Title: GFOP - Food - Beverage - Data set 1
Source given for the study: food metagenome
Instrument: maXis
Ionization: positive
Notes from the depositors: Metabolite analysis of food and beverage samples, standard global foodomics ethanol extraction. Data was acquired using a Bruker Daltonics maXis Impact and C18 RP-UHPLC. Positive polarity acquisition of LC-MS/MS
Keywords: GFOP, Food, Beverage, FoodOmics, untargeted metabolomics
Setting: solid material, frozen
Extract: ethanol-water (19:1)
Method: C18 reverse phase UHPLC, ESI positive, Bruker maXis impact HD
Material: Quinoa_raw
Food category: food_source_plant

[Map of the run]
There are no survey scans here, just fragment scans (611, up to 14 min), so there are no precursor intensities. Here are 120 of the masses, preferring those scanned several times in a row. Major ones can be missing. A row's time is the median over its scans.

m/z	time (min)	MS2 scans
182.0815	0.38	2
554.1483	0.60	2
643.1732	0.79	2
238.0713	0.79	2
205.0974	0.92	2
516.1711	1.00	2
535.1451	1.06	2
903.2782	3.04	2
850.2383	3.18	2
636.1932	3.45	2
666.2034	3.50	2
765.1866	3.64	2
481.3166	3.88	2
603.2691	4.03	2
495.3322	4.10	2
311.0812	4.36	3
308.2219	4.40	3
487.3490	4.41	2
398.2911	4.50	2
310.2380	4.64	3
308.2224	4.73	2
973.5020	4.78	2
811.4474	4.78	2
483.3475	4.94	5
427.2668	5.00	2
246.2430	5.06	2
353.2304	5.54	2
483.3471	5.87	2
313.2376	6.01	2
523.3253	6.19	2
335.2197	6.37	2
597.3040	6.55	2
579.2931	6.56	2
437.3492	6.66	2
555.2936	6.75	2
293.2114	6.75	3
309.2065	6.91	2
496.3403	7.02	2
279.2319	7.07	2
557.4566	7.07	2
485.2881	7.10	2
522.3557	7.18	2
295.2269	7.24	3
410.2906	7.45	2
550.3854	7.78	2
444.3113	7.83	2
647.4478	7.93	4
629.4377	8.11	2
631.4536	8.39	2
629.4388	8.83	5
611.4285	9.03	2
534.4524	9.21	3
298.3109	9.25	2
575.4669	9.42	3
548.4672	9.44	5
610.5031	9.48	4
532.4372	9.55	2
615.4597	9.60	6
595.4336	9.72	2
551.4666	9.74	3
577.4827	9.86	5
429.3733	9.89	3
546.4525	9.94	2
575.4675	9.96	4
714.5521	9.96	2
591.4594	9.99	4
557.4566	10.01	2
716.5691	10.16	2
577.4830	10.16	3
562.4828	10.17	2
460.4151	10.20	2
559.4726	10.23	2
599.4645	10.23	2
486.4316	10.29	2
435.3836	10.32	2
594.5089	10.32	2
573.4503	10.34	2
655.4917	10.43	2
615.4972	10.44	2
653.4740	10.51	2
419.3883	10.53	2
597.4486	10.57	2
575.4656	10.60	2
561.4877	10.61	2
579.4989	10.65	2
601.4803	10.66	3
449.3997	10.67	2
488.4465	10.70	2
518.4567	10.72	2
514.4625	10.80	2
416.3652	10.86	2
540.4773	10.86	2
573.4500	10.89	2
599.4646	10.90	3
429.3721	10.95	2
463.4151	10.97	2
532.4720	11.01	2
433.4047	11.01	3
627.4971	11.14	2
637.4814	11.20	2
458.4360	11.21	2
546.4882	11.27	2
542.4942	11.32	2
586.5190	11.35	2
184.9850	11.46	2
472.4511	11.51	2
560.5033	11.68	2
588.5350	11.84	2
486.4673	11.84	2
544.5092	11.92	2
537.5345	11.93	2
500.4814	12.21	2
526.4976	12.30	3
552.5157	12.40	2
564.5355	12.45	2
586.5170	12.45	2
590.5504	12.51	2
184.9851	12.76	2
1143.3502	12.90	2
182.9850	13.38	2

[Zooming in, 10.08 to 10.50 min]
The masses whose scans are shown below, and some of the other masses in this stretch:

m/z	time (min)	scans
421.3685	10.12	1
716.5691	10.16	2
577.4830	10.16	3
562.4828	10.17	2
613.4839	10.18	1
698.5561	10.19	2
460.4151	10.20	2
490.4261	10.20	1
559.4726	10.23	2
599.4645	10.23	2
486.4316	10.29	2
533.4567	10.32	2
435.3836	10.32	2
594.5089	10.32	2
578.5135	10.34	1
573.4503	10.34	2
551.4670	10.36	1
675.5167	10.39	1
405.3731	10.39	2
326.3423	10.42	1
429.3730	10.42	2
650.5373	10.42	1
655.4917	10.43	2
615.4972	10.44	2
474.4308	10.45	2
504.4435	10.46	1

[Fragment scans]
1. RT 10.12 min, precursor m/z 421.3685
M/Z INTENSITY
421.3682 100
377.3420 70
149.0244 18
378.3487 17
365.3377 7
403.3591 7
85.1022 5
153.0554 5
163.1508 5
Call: Tentative composition C27H49O3+. (p = 0.59).
Peaks: m/z 85.1022 C6H13+; m/z 153.0554 C8H9O3+; m/z 377.3420 C25H45O2+ (loss of C2H4O); m/z 421.3682 C27H49O3+ (precursor)

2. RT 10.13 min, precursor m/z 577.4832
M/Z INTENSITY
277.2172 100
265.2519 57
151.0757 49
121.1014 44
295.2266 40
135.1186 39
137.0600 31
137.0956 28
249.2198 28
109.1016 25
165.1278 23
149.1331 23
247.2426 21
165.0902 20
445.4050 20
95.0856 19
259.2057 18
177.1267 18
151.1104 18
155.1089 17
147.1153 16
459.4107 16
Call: The ion is C36H65O5+. (p = 0.98).
Peaks: m/z 95.0856 C7H11+; m/z 109.1016 C8H13+; m/z 121.1014 C9H13+; m/z 137.0600 C8H9O2+; m/z 137.0956 C9H13O+; m/z 149.1331 C11H17+; m/z 151.0757 C9H11O2+; m/z 165.0902 C10H13O2+; m/z 165.1278 C11H17O+; m/z 177.1267 C12H17O+; m/z 247.2426 C18H31+; m/z 259.2057 C18H27O+; m/z 265.2519 C18H33O+; m/z 277.2172 C18H29O2+; m/z 295.2266 C18H31O3+; m/z 445.4050 C30H53O2+ (loss of C6H12O3)

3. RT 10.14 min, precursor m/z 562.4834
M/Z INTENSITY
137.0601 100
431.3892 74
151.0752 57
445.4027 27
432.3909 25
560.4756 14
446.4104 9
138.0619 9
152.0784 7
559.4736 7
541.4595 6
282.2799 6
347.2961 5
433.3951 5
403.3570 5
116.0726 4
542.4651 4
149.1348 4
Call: The ion is C35H64NO4+. (p = 0.93).
Peaks: m/z 137.0601 C8H9O2+; m/z 151.0752 C9H11O2+; m/z 282.2799 C18H36NO+; m/z 403.3570 C27H47O2+ (loss of C8H17NO2); m/z 431.3892 C29H51O2+ (loss of C6H13NO2)

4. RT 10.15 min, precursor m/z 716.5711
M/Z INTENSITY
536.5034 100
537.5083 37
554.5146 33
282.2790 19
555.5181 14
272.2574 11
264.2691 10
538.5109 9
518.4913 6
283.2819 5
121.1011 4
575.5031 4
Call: C40H78NO9+; most likely C40H77NO9 as [M+H]+. No structure assigned. (p = 0.99). Likely class: Sphingolipids.
Peaks: m/z 121.1011 C9H13+; m/z 264.2691 C18H34N+; m/z 282.2790 C18H36NO+; m/z 536.5034 C34H66NO3+ (loss of C6H12O6); m/z 554.5146 C34H68NO4+ (loss of C6H10O5); m/z 575.5031 C37H67O4+

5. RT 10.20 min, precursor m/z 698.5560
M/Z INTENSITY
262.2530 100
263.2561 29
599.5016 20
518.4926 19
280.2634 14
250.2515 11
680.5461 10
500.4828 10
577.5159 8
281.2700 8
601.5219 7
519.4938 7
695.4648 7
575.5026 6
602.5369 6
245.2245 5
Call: C40H76NO8+; most likely C40H75NO8 as [M+H]+. No structure assigned. (p = 0.96).
Peaks: m/z 262.2530 C18H32N+; m/z 280.2634 C18H34NO+; m/z 500.4828 C34H62NO+ (loss of C6H14O7); m/z 518.4926 C34H64NO2+ (loss of C6H12O6); m/z 575.5026 C37H67O4+ (loss of C3H9NO4); m/z 601.5219 C39H69O4+; m/z 602.5369 C35H72NO6+ (loss of C5H4O2); m/z 680.5461 C40H74NO7+ (loss of H2O)

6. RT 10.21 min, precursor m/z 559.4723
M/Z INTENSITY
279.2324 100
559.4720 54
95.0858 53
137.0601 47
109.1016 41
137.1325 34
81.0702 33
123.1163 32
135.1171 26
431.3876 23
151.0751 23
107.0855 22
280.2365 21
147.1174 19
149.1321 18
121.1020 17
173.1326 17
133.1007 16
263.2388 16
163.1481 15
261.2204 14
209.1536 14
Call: The ion is C36H63O4+. (p = 0.94).
Peaks: m/z 81.0702 C6H9+; m/z 95.0858 C7H11+; m/z 107.0855 C8H11+; m/z 109.1016 C8H13+; m/z 121.1020 C9H13+; m/z 123.1163 C9H15+; m/z 133.1007 C10H13+; m/z 135.1171 C10H15+; m/z 137.0601 C8H9O2+; m/z 137.1325 C10H17+; m/z 147.1174 C11H15+; m/z 149.1321 C11H17+; m/z 151.0751 C9H11O2+; m/z 163.1481 C12H19+; m/z 173.1326 C13H17+; m/z 209.1536 C13H21O2+; m/z 279.2324 C18H31O2+; m/z 431.3876 C29H51O2+ (loss of C7H12O2); m/z 559.4720 C36H63O4+ (precursor)

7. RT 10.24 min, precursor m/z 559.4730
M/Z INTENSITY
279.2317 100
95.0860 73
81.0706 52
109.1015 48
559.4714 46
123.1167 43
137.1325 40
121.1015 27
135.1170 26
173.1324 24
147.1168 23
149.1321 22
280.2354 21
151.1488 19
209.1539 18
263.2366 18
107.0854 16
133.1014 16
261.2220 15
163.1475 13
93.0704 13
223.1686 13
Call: The ion is C36H63O4+. (p = 0.91).
Peaks: m/z 81.0706 C6H9+; m/z 93.0704 C7H9+; m/z 95.0860 C7H11+; m/z 107.0854 C8H11+; m/z 109.1015 C8H13+; m/z 121.1015 C9H13+; m/z 123.1167 C9H15+; m/z 133.1014 C10H13+; m/z 135.1170 C10H15+; m/z 137.1325 C10H17+; m/z 147.1168 C11H15+; m/z 149.1321 C11H17+; m/z 151.1488 C11H19+; m/z 163.1475 C12H19+; m/z 173.1324 C13H17+; m/z 209.1539 C13H21O2+; m/z 223.1686 C14H23O2+; m/z 261.2220 C18H29O+; m/z 263.2366 C18H31O+; m/z 279.2317 C18H31O2+; m/z 559.4714 C36H63O4+ (precursor)

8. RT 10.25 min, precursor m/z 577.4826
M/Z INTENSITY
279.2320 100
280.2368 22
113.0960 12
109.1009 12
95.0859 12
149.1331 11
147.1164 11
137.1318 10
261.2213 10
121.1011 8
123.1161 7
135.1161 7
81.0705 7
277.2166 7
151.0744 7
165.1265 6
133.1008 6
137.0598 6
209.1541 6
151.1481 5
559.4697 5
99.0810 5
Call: Tentative composition C36H65O5+. (p = 0.90).
Peaks: m/z 81.0705 C6H9+; m/z 95.0859 C7H11+; m/z 99.0810 C6H11O+; m/z 109.1009 C8H13+; m/z 113.0960 C7H13O+; m/z 121.1011 C9H13+; m/z 123.1161 C9H15+; m/z 133.1008 C10H13+; m/z 135.1161 C10H15+; m/z 137.0598 C8H9O2+; m/z 137.1318 C10H17+; m/z 147.1164 C11H15+; m/z 149.1331 C11H17+; m/z 151.1481 C11H19+; m/z 209.1541 C13H21O2+; m/z 261.2213 C18H29O+; m/z 277.2166 C18H29O2+; m/z 279.2320 C18H31O2+

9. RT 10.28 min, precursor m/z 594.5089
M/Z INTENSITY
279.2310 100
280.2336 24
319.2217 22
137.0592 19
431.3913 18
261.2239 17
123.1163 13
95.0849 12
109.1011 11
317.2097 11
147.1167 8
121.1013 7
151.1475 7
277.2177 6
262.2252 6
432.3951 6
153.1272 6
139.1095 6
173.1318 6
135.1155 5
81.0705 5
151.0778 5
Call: C36H68NO5+; most likely C36H64O5 as [M+NH4]+. No structure assigned.

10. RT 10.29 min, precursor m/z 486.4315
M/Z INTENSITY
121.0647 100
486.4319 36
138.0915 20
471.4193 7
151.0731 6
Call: C32H56NO2+; most likely C32H55NO2 as [M+H]+. No structure assigned. (p = 0.96).
Peaks: m/z 121.0647 C8H9O+; m/z 138.0915 C8H12NO+; m/z 486.4319 C32H56NO2+ (precursor)

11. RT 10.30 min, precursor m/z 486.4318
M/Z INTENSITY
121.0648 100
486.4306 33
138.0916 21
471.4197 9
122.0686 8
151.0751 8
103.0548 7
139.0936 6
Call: C32H56NO2+; most likely C32H55NO2 as [M+H]+. No structure assigned. (p = 0.96).
Peaks: m/z 103.0548 C8H7+; m/z 121.0648 C8H9O+; m/z 138.0916 C8H12NO+; m/z 151.0751 C9H11O2+; m/z 486.4306 C32H56NO2+ (precursor)

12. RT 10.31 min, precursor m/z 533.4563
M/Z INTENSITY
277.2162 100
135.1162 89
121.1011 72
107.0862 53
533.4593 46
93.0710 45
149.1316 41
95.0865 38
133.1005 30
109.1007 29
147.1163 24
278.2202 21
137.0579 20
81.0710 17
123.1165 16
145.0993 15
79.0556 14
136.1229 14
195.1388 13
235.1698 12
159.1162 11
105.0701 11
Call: The ion is C34H61O4+. (p = 0.97).
Peaks: m/z 95.0865 C7H11+; m/z 105.0701 C8H9+; m/z 107.0862 C8H11+; m/z 109.1007 C8H13+; m/z 121.1011 C9H13+; m/z 123.1165 C9H15+; m/z 133.1005 C10H13+; m/z 135.1162 C10H15+; m/z 147.1163 C11H15+; m/z 159.1162 C12H15+; m/z 195.1388 C12H19O2+; m/z 235.1698 C15H23O2+; m/z 277.2162 C18H29O2+; m/z 533.4593 C34H61O4+ (precursor)

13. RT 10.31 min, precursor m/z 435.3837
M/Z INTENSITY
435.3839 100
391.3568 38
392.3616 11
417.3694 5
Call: Candidate ion formulas, none certain: C28H51O3+, score 0.91. The first would be C28H50O3 as [M+H]+.

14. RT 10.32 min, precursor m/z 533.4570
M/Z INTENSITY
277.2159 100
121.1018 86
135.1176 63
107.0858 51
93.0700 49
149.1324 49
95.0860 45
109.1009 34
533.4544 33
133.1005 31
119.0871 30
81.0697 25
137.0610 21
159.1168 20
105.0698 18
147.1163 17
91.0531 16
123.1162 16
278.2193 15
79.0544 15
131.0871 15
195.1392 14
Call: The ion is C34H61O4+. (p = 0.97).
Peaks: m/z 79.0544 C6H7+; m/z 81.0697 C6H9+; m/z 93.0700 C7H9+; m/z 95.0860 C7H11+; m/z 105.0698 C8H9+; m/z 107.0858 C8H11+; m/z 109.1009 C8H13+; m/z 121.1018 C9H13+; m/z 123.1162 C9H15+; m/z 133.1005 C10H13+; m/z 135.1176 C10H15+; m/z 147.1163 C11H15+; m/z 149.1324 C11H17+; m/z 159.1168 C12H15+; m/z 195.1392 C12H19O2+; m/z 277.2159 C18H29O2+; m/z 533.4544 C34H61O4+ (precursor)

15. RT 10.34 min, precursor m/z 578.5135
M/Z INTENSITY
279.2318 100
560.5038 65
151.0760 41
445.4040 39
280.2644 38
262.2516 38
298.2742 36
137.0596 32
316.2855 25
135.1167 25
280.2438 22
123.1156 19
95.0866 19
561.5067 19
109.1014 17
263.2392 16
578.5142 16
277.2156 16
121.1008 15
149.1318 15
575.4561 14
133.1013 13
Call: Tentative composition C36H68NO4+. (p = 0.86).
Peaks: m/z 95.0866 C7H11+; m/z 109.1014 C8H13+; m/z 121.1008 C9H13+; m/z 133.1013 C10H13+; m/z 135.1167 C10H15+; m/z 137.0596 C8H9O2+; m/z 149.1318 C11H17+; m/z 151.0760 C9H11O2+; m/z 277.2156 C18H29O2+; m/z 279.2318 C18H31O2+; m/z 280.2644 C18H34NO+; m/z 298.2742 C18H36NO2+; m/z 316.2855 C18H38NO3+; m/z 445.4040 C30H53O2+ (loss of C6H15NO2); m/z 560.5038 C36H66NO3+ (loss of H2O); m/z 578.5142 C36H68NO4+ (precursor)

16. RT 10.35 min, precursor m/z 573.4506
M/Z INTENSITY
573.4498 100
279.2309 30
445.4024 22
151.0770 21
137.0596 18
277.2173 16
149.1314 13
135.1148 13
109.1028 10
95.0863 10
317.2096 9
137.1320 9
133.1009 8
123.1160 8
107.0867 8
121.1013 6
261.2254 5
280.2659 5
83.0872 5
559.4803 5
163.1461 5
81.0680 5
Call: Low-mass fragments fit 137.1320 C10H17+, 133.1009 C10H13+, 121.1013 C9H13+.

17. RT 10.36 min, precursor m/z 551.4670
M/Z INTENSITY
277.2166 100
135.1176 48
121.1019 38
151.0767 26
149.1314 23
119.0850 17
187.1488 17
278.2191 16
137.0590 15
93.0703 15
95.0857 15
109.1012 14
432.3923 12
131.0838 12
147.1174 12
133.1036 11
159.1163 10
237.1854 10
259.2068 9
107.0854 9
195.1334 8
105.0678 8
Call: Tentative composition C34H63O5+. This ion alone may not settle the call. (p = 0.83).
Peaks: m/z 93.0703 C7H9+; m/z 95.0857 C7H11+; m/z 107.0854 C8H11+; m/z 109.1012 C8H13+; m/z 119.0850 C9H11+; m/z 121.1019 C9H13+; m/z 135.1176 C10H15+; m/z 137.0590 C8H9O2+; m/z 147.1174 C11H15+; m/z 159.1163 C12H15+; m/z 187.1488 C14H19+; m/z 237.1854 C15H25O2+; m/z 259.2068 C18H27O+; m/z 277.2166 C18H29O2+

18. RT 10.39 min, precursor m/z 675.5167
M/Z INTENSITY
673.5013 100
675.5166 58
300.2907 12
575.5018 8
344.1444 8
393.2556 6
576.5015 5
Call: The ion is C39H72NaO7+. This scan alone may not settle the call.

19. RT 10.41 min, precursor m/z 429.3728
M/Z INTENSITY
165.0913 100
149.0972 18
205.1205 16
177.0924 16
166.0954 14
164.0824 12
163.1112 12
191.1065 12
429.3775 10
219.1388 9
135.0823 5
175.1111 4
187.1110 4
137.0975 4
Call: The ion is C29H49O2+. (p = 0.94). Likely class: Prenol lipids. This scan alone may not settle the call.
Peaks: m/z 149.0972 C10H13O+; m/z 163.1112 C11H15O+; m/z 164.0824 C10H12O2+•; m/z 165.0913 C10H13O2+; m/z 175.1111 C12H15O+; m/z 187.1110 C13H15O+; m/z 191.1065 C12H15O2+; m/z 219.1388 C14H19O2+; m/z 429.3775 C29H49O2+ (precursor)

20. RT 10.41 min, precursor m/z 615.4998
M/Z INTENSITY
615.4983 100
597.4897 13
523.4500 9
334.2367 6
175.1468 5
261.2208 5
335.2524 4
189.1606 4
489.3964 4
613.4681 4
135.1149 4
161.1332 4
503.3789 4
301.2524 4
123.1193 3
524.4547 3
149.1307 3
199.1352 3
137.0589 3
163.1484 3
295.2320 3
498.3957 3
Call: Tentative composition C39H67O5+.

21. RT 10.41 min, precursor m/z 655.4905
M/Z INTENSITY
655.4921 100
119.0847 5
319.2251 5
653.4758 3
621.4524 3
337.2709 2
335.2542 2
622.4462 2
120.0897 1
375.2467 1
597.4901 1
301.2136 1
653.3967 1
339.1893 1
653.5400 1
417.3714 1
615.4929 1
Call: Tentative composition C39H68NaO6+.

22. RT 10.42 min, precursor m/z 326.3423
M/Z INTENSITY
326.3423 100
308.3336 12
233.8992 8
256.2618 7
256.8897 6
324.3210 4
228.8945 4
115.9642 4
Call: Tentative composition C21H44NO+. This scan alone may not settle the call.

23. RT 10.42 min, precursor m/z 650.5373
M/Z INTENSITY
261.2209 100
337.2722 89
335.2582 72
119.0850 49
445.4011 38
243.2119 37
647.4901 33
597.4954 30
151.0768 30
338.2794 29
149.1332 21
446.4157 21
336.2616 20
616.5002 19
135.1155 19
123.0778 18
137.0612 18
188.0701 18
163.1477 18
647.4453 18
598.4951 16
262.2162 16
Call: Tentative composition C39H72NO6+. This ion alone may not settle the call.

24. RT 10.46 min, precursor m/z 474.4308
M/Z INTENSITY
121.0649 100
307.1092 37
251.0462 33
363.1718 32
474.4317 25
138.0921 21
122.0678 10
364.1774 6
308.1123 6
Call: [M+H]+ of C31H55NO2; a weak lead is CCCCCCCCCCCCCCCCCCCCCCC(=O)NCCc1ccc(O)cc1 or something close to it. The candidate was generated in silico. (p = 0.60). Likely class: Phenols.
Peaks: m/z 121.0649 C8H9O+; m/z 138.0921 C8H12NO+; m/z 474.4317 C31H56NO2+ (precursor)

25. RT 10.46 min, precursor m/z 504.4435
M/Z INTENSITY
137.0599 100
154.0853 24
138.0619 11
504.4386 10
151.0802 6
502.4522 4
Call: The ion is C32H58NO3+. (p = 1.00). Likely class: Phenols.
Peaks: m/z 137.0599 C8H9O2+; m/z 504.4386 C32H58NO3+ (precursor)

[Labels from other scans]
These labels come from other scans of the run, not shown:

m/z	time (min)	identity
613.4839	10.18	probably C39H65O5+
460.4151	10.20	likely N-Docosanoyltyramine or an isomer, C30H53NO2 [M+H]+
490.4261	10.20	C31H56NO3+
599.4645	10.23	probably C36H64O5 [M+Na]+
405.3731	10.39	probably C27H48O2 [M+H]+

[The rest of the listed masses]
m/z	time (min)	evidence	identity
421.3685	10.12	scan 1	tentatively C27H49O3+
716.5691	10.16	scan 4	probably C40H77NO9 [M+H]+
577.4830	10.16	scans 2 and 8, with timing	probably [M+H]+ of the molecule that gives 599.4645 (C36H64O5)
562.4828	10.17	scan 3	C35H64NO4+
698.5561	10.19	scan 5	probably C40H75NO8 [M+H]+
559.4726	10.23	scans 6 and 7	C36H63O4+
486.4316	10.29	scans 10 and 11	probably C32H55NO2 [M+H]+
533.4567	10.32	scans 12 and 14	C34H61O4+
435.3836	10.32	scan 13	unknown
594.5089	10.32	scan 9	probably C36H64O5 [M+NH4]+
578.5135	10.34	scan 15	tentatively C36H68NO4+
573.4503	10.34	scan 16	unknown
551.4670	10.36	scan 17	tentatively C34H63O5+
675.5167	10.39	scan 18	probably C39H72NaO7+
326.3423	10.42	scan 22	tentatively C21H44NO+
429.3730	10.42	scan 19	probably C29H49O2+
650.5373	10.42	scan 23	tentatively C39H72NO6+
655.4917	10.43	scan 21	tentatively C39H68NaO6+
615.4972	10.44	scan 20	tentatively C39H67O5+
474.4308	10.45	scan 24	tentatively CCCCCCCCCCCCCCCCCCCCCCC(=O)NCCc1ccc(O)cc1 or an isomer, C31H55NO2 [M+H]+
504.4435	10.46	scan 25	C32H58NO3+

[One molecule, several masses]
- At 10.23 min, 2 masses probably come from one molecule, C36H64O5: 599.4645 [M+Na]+ and 577.4830 [M+H]+.